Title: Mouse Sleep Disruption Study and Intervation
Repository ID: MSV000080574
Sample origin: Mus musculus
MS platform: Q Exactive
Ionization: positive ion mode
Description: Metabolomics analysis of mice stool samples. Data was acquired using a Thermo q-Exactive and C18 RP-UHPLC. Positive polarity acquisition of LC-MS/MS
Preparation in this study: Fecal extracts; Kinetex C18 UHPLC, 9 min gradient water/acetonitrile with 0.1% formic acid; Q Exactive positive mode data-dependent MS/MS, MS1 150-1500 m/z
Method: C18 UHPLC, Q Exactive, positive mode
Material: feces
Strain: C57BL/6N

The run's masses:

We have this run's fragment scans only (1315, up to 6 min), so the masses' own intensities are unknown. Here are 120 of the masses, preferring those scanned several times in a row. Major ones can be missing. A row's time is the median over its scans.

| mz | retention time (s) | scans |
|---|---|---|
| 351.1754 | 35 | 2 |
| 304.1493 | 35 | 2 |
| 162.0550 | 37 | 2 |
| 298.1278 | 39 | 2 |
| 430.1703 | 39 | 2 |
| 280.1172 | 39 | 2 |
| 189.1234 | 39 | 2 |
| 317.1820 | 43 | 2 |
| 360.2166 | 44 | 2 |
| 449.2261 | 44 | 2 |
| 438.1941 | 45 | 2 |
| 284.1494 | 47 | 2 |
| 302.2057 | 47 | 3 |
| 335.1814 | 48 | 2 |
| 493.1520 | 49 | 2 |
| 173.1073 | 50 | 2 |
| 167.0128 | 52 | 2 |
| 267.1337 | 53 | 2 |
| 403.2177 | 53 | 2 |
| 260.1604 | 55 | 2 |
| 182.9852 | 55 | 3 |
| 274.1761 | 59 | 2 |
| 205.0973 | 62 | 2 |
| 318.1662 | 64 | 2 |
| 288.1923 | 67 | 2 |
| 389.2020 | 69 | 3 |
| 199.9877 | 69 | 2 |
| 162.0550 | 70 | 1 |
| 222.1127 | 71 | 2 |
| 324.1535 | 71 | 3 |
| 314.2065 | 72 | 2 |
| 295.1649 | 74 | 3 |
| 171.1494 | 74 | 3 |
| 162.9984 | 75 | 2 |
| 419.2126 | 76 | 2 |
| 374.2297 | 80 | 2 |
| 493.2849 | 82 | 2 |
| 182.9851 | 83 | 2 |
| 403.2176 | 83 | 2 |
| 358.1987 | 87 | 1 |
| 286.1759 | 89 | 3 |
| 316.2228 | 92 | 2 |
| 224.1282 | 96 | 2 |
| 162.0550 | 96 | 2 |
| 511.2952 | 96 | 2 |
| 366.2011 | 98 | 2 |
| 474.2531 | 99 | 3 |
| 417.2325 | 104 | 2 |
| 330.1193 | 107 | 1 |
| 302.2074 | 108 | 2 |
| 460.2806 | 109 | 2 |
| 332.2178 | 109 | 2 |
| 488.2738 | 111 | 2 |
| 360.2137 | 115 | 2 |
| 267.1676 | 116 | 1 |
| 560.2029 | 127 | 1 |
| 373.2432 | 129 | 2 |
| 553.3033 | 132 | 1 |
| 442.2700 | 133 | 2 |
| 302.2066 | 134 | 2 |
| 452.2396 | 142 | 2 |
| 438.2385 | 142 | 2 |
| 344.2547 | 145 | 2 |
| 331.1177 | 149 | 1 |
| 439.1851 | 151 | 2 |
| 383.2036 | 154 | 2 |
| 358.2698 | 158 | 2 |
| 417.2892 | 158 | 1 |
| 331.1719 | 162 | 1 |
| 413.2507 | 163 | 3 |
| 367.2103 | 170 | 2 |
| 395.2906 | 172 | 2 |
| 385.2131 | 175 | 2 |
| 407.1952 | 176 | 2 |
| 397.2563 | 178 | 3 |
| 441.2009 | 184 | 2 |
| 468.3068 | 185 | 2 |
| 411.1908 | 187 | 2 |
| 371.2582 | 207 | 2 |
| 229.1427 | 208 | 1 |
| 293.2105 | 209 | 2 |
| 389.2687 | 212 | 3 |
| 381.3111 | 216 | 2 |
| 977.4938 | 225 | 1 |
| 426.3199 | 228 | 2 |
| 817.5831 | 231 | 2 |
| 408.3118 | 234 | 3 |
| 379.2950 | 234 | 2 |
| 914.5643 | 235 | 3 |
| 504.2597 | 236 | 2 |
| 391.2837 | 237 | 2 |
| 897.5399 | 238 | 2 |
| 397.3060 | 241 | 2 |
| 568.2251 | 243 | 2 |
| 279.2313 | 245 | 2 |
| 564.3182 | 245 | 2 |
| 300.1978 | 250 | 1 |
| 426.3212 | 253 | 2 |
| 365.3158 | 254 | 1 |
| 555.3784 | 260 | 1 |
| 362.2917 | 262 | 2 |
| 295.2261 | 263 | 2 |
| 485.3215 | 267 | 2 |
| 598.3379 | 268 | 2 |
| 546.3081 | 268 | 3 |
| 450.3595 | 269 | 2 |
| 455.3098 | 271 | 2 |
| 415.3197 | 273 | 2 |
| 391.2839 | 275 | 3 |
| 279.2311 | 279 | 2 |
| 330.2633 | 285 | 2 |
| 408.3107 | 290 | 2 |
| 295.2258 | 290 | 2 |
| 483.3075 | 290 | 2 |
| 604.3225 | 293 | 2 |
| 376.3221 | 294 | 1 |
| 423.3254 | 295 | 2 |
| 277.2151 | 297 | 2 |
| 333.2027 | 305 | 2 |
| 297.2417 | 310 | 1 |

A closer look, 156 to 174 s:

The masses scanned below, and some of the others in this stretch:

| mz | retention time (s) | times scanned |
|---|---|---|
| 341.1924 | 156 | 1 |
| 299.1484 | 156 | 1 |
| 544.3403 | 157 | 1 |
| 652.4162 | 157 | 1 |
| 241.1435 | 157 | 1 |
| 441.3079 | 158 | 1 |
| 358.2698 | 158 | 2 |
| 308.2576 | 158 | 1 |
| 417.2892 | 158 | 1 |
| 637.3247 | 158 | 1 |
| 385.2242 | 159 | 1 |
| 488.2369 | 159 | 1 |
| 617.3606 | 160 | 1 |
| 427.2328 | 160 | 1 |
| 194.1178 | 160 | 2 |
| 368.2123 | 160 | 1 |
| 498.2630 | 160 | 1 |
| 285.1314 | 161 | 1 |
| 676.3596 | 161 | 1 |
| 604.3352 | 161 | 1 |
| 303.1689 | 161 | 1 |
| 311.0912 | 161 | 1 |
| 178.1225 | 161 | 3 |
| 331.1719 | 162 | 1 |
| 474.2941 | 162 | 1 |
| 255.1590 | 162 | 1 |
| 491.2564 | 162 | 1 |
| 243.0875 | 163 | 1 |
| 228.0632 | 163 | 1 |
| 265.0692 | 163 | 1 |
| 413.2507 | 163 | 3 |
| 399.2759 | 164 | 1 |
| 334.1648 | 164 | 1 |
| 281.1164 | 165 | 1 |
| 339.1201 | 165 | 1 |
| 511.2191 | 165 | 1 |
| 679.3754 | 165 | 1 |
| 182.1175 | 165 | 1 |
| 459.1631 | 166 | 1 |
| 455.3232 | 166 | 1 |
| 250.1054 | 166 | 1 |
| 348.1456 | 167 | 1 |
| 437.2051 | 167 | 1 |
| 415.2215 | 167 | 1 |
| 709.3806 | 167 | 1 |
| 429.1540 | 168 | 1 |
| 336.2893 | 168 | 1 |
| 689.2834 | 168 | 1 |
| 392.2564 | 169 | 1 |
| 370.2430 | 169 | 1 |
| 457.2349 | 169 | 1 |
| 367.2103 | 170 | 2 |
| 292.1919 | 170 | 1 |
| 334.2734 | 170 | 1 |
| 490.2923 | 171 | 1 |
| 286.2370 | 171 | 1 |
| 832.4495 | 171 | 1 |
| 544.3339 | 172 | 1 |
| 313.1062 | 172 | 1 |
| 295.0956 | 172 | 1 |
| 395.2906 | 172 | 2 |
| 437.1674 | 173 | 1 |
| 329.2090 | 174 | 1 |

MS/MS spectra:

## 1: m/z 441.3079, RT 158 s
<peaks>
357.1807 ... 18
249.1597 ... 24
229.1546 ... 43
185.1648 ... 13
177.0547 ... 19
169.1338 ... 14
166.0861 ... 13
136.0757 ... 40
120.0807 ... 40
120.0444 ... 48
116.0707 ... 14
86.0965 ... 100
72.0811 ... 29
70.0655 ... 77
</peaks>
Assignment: Ion C22H41N4O5+, likely [M+H]+ of C22H40N4O5; structure open. This scan alone may not settle the call. (p = 0.90).
Peak formulas, by exact mass: 249.1597 C14H21N2O2+ loss of C8H20N2O3 | 229.1546 C11H21N2O3+ | 185.1648 C10H21N2O+ | 177.0547 C10H9O3+ | 169.1338 C9H17N2O+ | 166.0861 C9H12NO2+ | 136.0757 C8H10NO+ | 120.0807 C8H10N+ | 120.0444 C7H6NO+ | 116.0707 C5H10NO2+ | 86.0965 C5H12N+ | 72.0811 C4H10N+ | 70.0655 C4H8N+

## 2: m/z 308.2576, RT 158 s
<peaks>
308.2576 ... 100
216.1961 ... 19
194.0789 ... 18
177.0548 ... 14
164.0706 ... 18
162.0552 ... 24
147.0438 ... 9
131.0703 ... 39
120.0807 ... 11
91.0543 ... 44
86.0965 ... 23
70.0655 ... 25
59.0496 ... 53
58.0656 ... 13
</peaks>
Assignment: Tentative composition C19H34NO2+. (p = 0.89).
Peak formulas, by exact mass: 308.2576 precursor | 216.1961 C12H26NO2+ loss of C7H8 | 120.0807 C8H10N+ loss of C11H24O2 | 91.0543 C7H7+ | 86.0965 C5H12N+ | 70.0655 C4H8N+ | 59.0496 C3H7O+ | 58.0656 C3H8N+
Structure candidates for C19H34NO2 [M]+, most likely first: C[N+](C)(CCCCCCCCC(O)CO)Cc1ccccc1 (in silico), p=0.20 | none of these, p=0.80

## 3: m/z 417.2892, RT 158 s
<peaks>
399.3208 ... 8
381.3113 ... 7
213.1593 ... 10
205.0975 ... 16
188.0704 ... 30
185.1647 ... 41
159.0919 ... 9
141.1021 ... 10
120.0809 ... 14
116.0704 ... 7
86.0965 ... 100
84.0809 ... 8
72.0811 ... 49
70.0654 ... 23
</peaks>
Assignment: Fragments with one fitting formula: 120.0809 C8H10N+, 116.0704 C5H10NO2+, 86.0965 C5H12N+, 84.0809 C5H10N+, 72.0811 C4H10N+, 70.0654 C4H8N+. Possible markers: 86.0965 (leucine or isoleucine immonium), 70.0654 (proline immonium).

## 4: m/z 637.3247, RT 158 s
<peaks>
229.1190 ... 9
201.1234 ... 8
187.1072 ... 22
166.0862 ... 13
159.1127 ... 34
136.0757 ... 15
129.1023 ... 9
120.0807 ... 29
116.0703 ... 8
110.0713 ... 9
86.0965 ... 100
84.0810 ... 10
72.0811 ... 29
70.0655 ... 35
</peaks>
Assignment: Fragments with one fitting formula: 120.0807 C8H10N+, 116.0703 C5H10NO2+, 86.0965 C5H12N+, 84.0810 C5H10N+, 72.0811 C4H10N+, 70.0655 C4H8N+. Possible markers: 120.0807 (phenylalanine immonium), 86.0965 (leucine or isoleucine immonium), 70.0655 (proline immonium).

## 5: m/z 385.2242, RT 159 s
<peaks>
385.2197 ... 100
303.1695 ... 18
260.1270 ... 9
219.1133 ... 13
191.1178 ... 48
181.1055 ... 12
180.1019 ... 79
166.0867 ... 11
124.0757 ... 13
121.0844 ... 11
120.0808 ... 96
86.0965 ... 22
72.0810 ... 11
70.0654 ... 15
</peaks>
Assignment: Ranked ion formulas (unconfirmed): C21H29N4O3+, score 0.24. Fragments with one fitting formula: 120.0808 C8H10N+, 86.0965 C5H12N+, 72.0810 C4H10N+, 70.0654 C4H8N+. Possible markers: 120.0808 (phenylalanine immonium), 86.0965 (leucine or isoleucine immonium), 70.0654 (proline immonium).

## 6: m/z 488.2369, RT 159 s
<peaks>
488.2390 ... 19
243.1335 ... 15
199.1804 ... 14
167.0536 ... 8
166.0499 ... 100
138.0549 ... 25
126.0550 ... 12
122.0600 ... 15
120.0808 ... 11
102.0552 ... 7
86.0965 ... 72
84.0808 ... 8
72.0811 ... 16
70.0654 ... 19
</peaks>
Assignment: Fragments with one fitting formula: 120.0808 C8H10N+, 102.0552 C4H8NO2+, 86.0965 C5H12N+, 84.0808 C5H10N+, 72.0811 C4H10N+, 70.0654 C4H8N+. Possible markers: 86.0965 (leucine or isoleucine immonium), 70.0654 (proline immonium).

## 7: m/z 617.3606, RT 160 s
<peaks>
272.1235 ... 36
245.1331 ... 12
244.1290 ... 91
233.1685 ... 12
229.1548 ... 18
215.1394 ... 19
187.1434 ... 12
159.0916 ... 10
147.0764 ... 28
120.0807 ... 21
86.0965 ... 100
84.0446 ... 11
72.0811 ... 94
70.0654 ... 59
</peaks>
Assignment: Ion C31H49N6O7+, likely [M+H]+ of C31H48N6O7; structure open. This scan alone may not settle the call. (p = 0.77).
Peak formulas, by exact mass: 272.1235 C11H18N3O5+ | 244.1290 C10H18N3O4+ | 229.1548 C11H21N2O3+ | 215.1394 C10H19N2O3+ | 187.1434 C9H19N2O2+ | 159.0916 C10H11N2+ | 147.0764 C5H11N2O3+ | 120.0807 C8H10N+ | 86.0965 C5H12N+ | 84.0446 C4H6NO+ | 72.0811 C4H10N+ | 70.0654 C4H8N+

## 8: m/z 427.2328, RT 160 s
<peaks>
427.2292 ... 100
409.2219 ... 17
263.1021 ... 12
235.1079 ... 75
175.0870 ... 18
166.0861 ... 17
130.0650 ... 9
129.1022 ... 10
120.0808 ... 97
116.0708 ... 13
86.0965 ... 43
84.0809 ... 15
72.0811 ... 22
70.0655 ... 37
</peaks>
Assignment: Ranked ion formulas (unconfirmed): C23H31N4O4+, score 0.43. Precursor loses H2O to 409.2219. Fragments with one fitting formula: 130.0650 C9H8N+, 120.0808 C8H10N+, 116.0708 C5H10NO2+, 86.0965 C5H12N+, 84.0809 C5H10N+, 72.0811 C4H10N+, 70.0655 C4H8N+. Possible markers: 120.0808 (phenylalanine immonium), 86.0965 (leucine or isoleucine immonium), 84.0809 (lysine or pipecolate immonium).

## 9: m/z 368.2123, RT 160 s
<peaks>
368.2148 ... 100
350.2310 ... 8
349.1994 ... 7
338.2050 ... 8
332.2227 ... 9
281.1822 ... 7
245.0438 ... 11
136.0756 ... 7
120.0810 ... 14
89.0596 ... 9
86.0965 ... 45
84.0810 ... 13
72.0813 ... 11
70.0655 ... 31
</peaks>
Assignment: Tentative composition C22H27FN3O+. This scan alone may not settle the call. (p = 0.70).
Peak formulas, by exact mass: 368.2148 precursor | 338.2050 C21H25FN3+ loss of CH2O | 136.0756 C8H10NO+ | 86.0965 C5H12N+ | 84.0810 C5H10N+ | 72.0813 C4H10N+ | 70.0655 C4H8N+
Structure candidates for C22H26FN3O [M+H]+, most likely first: CN(C)C1CCN(CCCOc2ccc(-c3ccc(C#N)cc3)cc2F)C1, p=0.31 | none of these, p=0.69

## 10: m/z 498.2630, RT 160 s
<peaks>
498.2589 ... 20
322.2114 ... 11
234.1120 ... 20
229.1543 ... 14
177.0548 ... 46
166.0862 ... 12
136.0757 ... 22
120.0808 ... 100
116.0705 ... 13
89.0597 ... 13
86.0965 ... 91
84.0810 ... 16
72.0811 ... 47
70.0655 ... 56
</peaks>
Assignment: Ion C27H36N3O6+, likely [M+H]+ of C27H35N3O6; structure open. This scan alone may not settle the call. (p = 0.75).
Peak formulas, by exact mass: 498.2589 precursor | 322.2114 C17H28N3O3+ loss of C10H8O3 | 234.1120 C13H16NO3+ | 229.1543 C11H21N2O3+ | 177.0548 C10H9O3+ | 166.0862 C9H12NO2+ | 136.0757 C8H10NO+ | 120.0808 C8H10N+ | 116.0705 C5H10NO2+ | 86.0965 C5H12N+ | 84.0810 C5H10N+ | 72.0811 C4H10N+ | 70.0655 C4H8N+
Structure candidates for C27H35N3O6 [M+H]+, most likely first: Di-feruloyl-spermidine, COc1cc(C=CC(=O)NCCCCNCCCNC(=O)C=Cc2ccc(O)c(OC)c2)ccc1O, p=0.09 | COc1cc(C=CC(=O)NCCCN(CCCCN)C(=O)C=Cc2ccc(O)c(OC)c2)ccc1O, p=0.04 | COc1cc(C=CC(=O)NCCCCN(CCCN)C(=O)C=Cc2ccc(O)c(OC)c2)ccc1O, p=0.03 | none of these, p=0.84

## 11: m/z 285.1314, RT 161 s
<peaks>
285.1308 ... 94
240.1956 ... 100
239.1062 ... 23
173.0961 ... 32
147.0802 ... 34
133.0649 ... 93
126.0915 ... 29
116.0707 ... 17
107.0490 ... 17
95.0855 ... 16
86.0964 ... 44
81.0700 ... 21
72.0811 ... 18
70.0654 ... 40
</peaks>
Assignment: Fragments with one fitting formula: 116.0707 C5H10NO2+, 95.0855 C7H11+, 86.0964 C5H12N+, 81.0700 C6H9+, 72.0811 C4H10N+, 70.0654 C4H8N+. Possible markers: 86.0964 (leucine or isoleucine immonium), 70.0654 (proline immonium).

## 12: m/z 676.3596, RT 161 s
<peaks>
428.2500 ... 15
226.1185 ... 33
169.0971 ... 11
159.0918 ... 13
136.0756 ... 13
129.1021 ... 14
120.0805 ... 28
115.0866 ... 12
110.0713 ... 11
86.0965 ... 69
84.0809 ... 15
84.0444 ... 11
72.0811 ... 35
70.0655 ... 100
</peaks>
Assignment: Fragments with one fitting formula: 159.0918 C10H11N2+, 120.0805 C8H10N+, 115.0866 C5H11N2O+, 86.0965 C5H12N+, 84.0809 C5H10N+, 84.0444 C4H6NO+, 72.0811 C4H10N+, 70.0655 C4H8N+. Possible markers: 120.0805 (phenylalanine immonium), 86.0965 (leucine or isoleucine immonium), 70.0655 (proline immonium).

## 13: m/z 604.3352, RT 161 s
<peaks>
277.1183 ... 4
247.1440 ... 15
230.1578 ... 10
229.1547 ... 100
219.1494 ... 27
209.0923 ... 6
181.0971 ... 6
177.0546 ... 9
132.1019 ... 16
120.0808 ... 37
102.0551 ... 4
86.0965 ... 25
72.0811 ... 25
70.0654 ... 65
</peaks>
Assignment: Ion C30H46N5O8+, likely [M+H]+ of C30H45N5O8; structure open. (p = 0.89).
Peak formulas, by exact mass: 247.1440 C14H19N2O2+ | 229.1547 C11H21N2O3+ | 219.1494 C13H19N2O+ | 209.0923 C10H13N2O3+ | 181.0971 C9H13N2O2+ | 177.0546 C10H9O3+ | 132.1019 C6H14NO2+ | 120.0808 C8H10N+ | 86.0965 C5H12N+ | 72.0811 C4H10N+ | 70.0654 C4H8N+

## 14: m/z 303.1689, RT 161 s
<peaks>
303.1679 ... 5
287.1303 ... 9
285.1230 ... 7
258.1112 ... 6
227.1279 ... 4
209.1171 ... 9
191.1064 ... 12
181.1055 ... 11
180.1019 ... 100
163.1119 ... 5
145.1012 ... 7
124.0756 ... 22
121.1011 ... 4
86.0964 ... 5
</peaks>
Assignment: Tentative composition C17H23N2O3+. (p = 0.53).
Peak formulas, by exact mass: 303.1679 precursor | 258.1112 C15H16NO3+ loss of C2H7N | 209.1171 C12H17O3+ loss of C5H6N2 | 191.1064 C12H15O2+ loss of C5H8N2O | 180.1019 C10H14NO2+ loss of C7H9NO | 163.1119 C11H15O+ loss of C6H8N2O2 | 145.1012 C11H13+ loss of C6H10N2O3 | 124.0756 C7H10NO+ loss of C10H13NO2 | 121.1011 C9H13+ loss of C8H10N2O3 | 86.0964 C5H12N+

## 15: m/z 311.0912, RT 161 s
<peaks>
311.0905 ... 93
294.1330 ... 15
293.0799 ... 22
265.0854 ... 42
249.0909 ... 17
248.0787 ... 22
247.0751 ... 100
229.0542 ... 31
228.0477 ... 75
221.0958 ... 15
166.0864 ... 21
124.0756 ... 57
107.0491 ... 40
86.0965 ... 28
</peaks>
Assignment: Precursor loses H2O to 293.0799, CH2O2 to 265.0854, CH2O2 + H2O to 247.0751. Fragments with one fitting formula: 86.0965 C5H12N+. Possible markers: 86.0965 (leucine or isoleucine immonium).

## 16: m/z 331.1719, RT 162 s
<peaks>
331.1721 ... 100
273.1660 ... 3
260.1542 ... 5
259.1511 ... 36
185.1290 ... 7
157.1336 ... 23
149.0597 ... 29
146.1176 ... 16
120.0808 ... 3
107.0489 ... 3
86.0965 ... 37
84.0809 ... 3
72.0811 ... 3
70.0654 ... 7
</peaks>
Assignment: Fragments with one fitting formula: 120.0808 C8H10N+, 86.0965 C5H12N+, 84.0809 C5H10N+, 72.0811 C4H10N+, 70.0654 C4H8N+. Possible markers: 86.0965 (leucine or isoleucine immonium), 70.0654 (proline immonium).

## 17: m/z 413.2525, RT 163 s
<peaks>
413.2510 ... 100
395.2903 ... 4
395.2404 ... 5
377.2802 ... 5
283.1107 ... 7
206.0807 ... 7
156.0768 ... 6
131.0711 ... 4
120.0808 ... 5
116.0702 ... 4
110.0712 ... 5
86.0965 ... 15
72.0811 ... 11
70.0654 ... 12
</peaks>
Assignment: Precursor loses H2O to 395.2404. Fragments with one fitting formula: 131.0711 C6H11O3+, 120.0808 C8H10N+, 116.0702 C5H10NO2+, 86.0965 C5H12N+, 72.0811 C4H10N+, 70.0654 C4H8N+. Possible markers: 120.0808 (phenylalanine immonium), 86.0965 (leucine or isoleucine immonium), 70.0654 (proline immonium).

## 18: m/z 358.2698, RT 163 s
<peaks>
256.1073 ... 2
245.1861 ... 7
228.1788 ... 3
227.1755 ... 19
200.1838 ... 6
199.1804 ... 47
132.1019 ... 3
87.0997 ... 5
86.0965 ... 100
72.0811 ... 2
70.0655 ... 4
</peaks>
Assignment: Ion C18H36N3O4+, likely [M+H]+ of C18H35N3O4; structure open. (p = 0.99).
Peak formulas, by exact mass: 245.1861 C12H25N2O3+ loss of C6H11NO | 227.1755 C12H23N2O2+ loss of C6H13NO2 | 199.1804 C11H23N2O+ loss of C7H13NO3 | 86.0965 C5H12N+ | 70.0655 C4H8N+
Structure candidates for C18H35N3O4 [M+H]+, most likely first: Leu-leu-leu, CC(C)CC(N)C(=O)NC(CC(C)C)C(=O)NC(CC(C)C)C(=O)O, p=0.15 | Ile-Ile-Ile, CCC(C)C(N)C(=O)NC(C(=O)NC(C(=O)O)C(C)CC)C(C)CC, p=0.04 | none of these, p=0.81

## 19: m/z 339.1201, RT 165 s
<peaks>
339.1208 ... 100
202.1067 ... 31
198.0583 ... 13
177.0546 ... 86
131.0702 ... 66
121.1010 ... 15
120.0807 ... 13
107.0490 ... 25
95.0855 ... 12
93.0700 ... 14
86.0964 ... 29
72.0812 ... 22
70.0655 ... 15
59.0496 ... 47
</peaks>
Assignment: Fragments with one fitting formula: 121.1010 C9H13+, 120.0807 C8H10N+, 95.0855 C7H11+, 93.0700 C7H9+, 86.0964 C5H12N+, 72.0812 C4H10N+, 70.0655 C4H8N+, 59.0496 C3H7O+. Possible markers: 86.0964 (leucine or isoleucine immonium), 70.0655 (proline immonium).

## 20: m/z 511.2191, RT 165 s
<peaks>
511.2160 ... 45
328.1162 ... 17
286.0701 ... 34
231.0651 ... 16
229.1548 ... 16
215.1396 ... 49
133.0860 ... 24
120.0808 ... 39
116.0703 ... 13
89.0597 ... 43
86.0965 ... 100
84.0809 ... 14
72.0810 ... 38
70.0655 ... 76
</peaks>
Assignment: Fragments with one fitting formula: 120.0808 C8H10N+, 116.0703 C5H10NO2+, 89.0597 C4H9O2+, 86.0965 C5H12N+, 84.0809 C5H10N+, 72.0810 C4H10N+, 70.0655 C4H8N+. Possible markers: 120.0808 (phenylalanine immonium), 89.0597 (polyethylene glycol unit), 86.0965 (leucine or isoleucine immonium).

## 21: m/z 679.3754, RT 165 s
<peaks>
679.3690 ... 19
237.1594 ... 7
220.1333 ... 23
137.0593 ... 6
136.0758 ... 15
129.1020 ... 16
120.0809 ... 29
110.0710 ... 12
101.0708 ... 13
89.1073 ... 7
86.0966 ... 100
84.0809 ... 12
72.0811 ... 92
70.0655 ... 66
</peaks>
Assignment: Fragments with one fitting formula: 120.0809 C8H10N+, 101.0708 C4H9N2O+, 89.1073 C4H13N2+, 86.0966 C5H12N+, 84.0809 C5H10N+, 72.0811 C4H10N+, 70.0655 C4H8N+. Possible markers: 120.0809 (phenylalanine immonium), 86.0966 (leucine or isoleucine immonium), 70.0655 (proline immonium).

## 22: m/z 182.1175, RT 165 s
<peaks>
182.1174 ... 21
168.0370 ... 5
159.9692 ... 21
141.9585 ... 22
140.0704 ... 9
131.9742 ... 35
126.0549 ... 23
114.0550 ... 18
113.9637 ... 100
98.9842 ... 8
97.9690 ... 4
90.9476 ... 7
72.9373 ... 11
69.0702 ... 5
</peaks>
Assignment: Tentative composition C10H16NO2+. This scan alone may not settle the call. Some main peaks are unassigned, so the spectrum may be mixed.

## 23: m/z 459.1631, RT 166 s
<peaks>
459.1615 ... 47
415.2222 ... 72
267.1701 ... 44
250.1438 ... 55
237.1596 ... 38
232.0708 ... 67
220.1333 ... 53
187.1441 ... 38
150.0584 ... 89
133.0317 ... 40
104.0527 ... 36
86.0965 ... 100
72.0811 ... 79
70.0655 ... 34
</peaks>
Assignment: Fragments with one fitting formula: 86.0965 C5H12N+, 72.0811 C4H10N+, 70.0655 C4H8N+. Possible markers: 86.0965 (leucine or isoleucine immonium), 70.0655 (proline immonium).

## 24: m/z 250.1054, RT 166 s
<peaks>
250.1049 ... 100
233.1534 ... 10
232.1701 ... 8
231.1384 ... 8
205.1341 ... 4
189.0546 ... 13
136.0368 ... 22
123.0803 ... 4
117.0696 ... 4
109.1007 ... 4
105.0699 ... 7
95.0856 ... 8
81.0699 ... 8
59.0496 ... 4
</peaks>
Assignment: Ion C11H17NNaO4+, likely [M+Na]+ of C11H17NO4; structure open. (p = 0.85).
Peak formulas, by exact mass: 250.1049 precursor | 136.0368 C5H7NNaO2+ loss of C6H10O2 | 123.0803 C8H11O+ loss of C3H6NNaO3 | 117.0696 C9H9+ | 109.1007 C8H13+ loss of C3H4NNaO4 | 105.0699 C8H9+ loss of C3H8NNaO4 | 95.0856 C7H11+ loss of C4H6NNaO4 | 81.0699 C6H9+ loss of C5H8NNaO4 | 59.0496 C3H7O+ loss of C8H10NNaO3

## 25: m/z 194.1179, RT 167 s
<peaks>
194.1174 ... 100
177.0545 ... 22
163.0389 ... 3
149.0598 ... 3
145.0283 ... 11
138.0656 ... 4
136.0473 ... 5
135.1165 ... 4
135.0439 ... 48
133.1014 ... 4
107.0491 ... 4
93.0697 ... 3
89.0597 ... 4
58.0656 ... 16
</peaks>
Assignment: Tentative composition C11H16NO2+. (p = 0.79).
Peak formulas, by exact mass: 194.1174 precursor | 149.0598 C9H9O2+ loss of C2H7N | 135.1165 C10H15+ loss of CHNO2 | 135.0439 C8H7O2+ loss of C3H9N | 133.1014 C10H13+ loss of CH3NO2 | 107.0491 C7H7O+ loss of C4H9NO | 93.0697 C7H9+ loss of C4H7NO2 | 58.0656 C3H8N+ loss of C8H8O2
Structure candidates for C11H16NO2 [M]+, most likely first: (4-carboxyphenyl)methyl-trimethylazanium, C[N+](C)(C)Cc1ccc(C(=O)O)cc1, p=0.16 | none of these, p=0.84

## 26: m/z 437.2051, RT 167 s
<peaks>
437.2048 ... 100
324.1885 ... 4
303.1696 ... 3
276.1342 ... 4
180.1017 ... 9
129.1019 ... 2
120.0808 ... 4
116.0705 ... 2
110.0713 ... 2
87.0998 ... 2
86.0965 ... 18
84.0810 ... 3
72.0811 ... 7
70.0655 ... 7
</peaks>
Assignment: Ion C23H30N2NaO5+, likely [M+Na]+ of C23H30N2O5; structure open. (p = 0.82). Likely class: Phenols. Another ion of the same compound would help confirm this.
Peak formulas, by exact mass: 437.2048 precursor | 276.1342 C17H19NNaO+ loss of C6H11NO4 | 180.1017 C10H14NO2+ | 129.1019 C6H13N2O+ | 120.0808 C8H10N+ | 116.0705 C5H10NO2+ | 86.0965 C5H12N+ | 84.0810 C5H10N+ | 72.0811 C4H10N+ | 70.0655 C4H8N+

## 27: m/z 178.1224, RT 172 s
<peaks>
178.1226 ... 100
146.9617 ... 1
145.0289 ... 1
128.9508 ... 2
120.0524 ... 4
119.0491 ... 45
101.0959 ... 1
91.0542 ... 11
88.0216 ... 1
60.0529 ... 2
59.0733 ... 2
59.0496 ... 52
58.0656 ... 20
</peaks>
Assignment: [M]+ of C11H16NO, probably trimethyl(phenacyl)azanium, C[N+](C)(C)CC(=O)c1ccccc1. (p = 0.73).
Peak formulas, by exact mass: 178.1226 precursor | 119.0491 C8H7O+ (*CC(=O)c1ccccc1) | 91.0542 C7H7+ loss of C4H9NO | 59.0496 C3H7O+ loss of C8H9N | 58.0656 C3H8N+ dimethyliminium
Structure candidates for C11H16NO [M]+, most likely first: trimethyl(phenacyl)azanium, C[N+](C)(C)CC(=O)c1ccccc1, p=0.73 | none of these, p=0.27

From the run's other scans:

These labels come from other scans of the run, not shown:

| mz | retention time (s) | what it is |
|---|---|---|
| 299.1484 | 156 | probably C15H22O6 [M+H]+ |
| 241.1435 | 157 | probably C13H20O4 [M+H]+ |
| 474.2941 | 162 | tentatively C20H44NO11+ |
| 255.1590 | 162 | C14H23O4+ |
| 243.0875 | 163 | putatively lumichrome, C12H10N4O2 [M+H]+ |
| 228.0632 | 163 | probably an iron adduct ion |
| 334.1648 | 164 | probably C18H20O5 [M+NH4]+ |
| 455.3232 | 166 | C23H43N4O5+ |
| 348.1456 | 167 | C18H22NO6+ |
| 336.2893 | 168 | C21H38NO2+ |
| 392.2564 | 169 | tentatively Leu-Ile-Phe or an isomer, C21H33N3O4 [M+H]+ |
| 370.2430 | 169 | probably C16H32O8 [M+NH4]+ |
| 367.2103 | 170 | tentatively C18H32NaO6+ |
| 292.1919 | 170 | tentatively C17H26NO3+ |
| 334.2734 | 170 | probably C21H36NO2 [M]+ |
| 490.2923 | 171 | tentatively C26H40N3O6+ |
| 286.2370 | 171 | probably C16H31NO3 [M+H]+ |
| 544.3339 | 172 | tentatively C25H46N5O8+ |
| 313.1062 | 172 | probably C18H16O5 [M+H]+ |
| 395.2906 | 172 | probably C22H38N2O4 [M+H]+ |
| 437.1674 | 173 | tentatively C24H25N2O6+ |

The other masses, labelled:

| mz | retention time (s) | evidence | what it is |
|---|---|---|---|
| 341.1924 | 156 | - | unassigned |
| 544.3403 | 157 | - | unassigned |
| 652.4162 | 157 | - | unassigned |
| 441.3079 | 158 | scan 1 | probably C22H40N4O5 [M+H]+ |
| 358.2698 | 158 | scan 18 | probably C18H35N3O4 [M+H]+ |
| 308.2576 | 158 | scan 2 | tentatively C19H34NO2+ |
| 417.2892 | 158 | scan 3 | unassigned |
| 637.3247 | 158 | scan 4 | unassigned |
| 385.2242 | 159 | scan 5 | unassigned |
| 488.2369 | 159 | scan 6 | unassigned |
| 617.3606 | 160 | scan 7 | probably C31H48N6O7 [M+H]+ |
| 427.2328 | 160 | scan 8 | unassigned |
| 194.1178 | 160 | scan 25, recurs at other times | tentatively C11H16NO2+ (perhaps background, or a peak's tail) |
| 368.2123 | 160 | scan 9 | tentatively C22H27FN3O+ |
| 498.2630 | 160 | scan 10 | probably C27H35N3O6 [M+H]+ |
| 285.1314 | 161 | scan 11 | unassigned |
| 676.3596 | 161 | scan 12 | unassigned |
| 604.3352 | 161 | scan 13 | probably C30H45N5O8 [M+H]+ |
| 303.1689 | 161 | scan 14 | tentatively C17H23N2O3+ |
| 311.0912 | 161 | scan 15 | unassigned |
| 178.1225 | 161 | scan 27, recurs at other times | likely trimethyl(phenacyl)azanium, C11H16NO [M]+ (perhaps background, or a peak's tail) |
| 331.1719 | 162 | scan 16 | unassigned |
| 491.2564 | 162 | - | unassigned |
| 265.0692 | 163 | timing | probably [M+Na]+ of the molecule that gives 243.0875 (putatively lumichrome) |
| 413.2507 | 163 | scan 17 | unassigned |
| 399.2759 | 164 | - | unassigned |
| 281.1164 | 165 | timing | probably [M+H-2H2O]+ of the molecule that gives 334.1648 (C18H20O5) |
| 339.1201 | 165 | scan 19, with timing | probably [M+Na]+ of the molecule that gives 334.1648 (C18H20O5) |
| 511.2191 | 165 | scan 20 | unassigned |
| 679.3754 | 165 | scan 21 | unassigned |
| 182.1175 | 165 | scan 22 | tentatively C10H16NO2+ (the spectrum may be mixed) |
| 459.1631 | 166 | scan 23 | unassigned |
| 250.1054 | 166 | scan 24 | probably C11H17NO4 [M+Na]+ |
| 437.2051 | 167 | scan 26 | probably C23H30N2O5 [M+Na]+ |
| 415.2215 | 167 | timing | probably [M+H]+ of the molecule that gives 437.2051 (C23H30N2O5) |
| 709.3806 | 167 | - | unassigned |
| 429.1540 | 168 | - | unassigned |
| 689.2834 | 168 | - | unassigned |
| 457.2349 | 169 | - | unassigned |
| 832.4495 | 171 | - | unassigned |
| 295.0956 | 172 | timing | probably [M+H-H2O]+ of the molecule that gives 313.1062 (C18H16O5) |
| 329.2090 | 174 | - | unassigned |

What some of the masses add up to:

- At 163 s, 2 masses probably come from one molecule, putatively lumichrome (C12H10N4O2): 243.0875 [M+H]+ and 265.0692 [M+Na]+.
- At 164 s, 3 masses probably come from one molecule, C18H20O5: 334.1648 [M+NH4]+, 339.1201 [M+Na]+ and 281.1164 [M+H-2H2O]+.
- At 167 s, 2 masses probably come from one molecule, C23H30N2O5: 437.2051 [M+Na]+ and 415.2215 [M+H]+.
- At 172 s, 2 masses probably come from one molecule, C18H16O5: 313.1062 [M+H]+ and 295.0956 [M+H-H2O]+.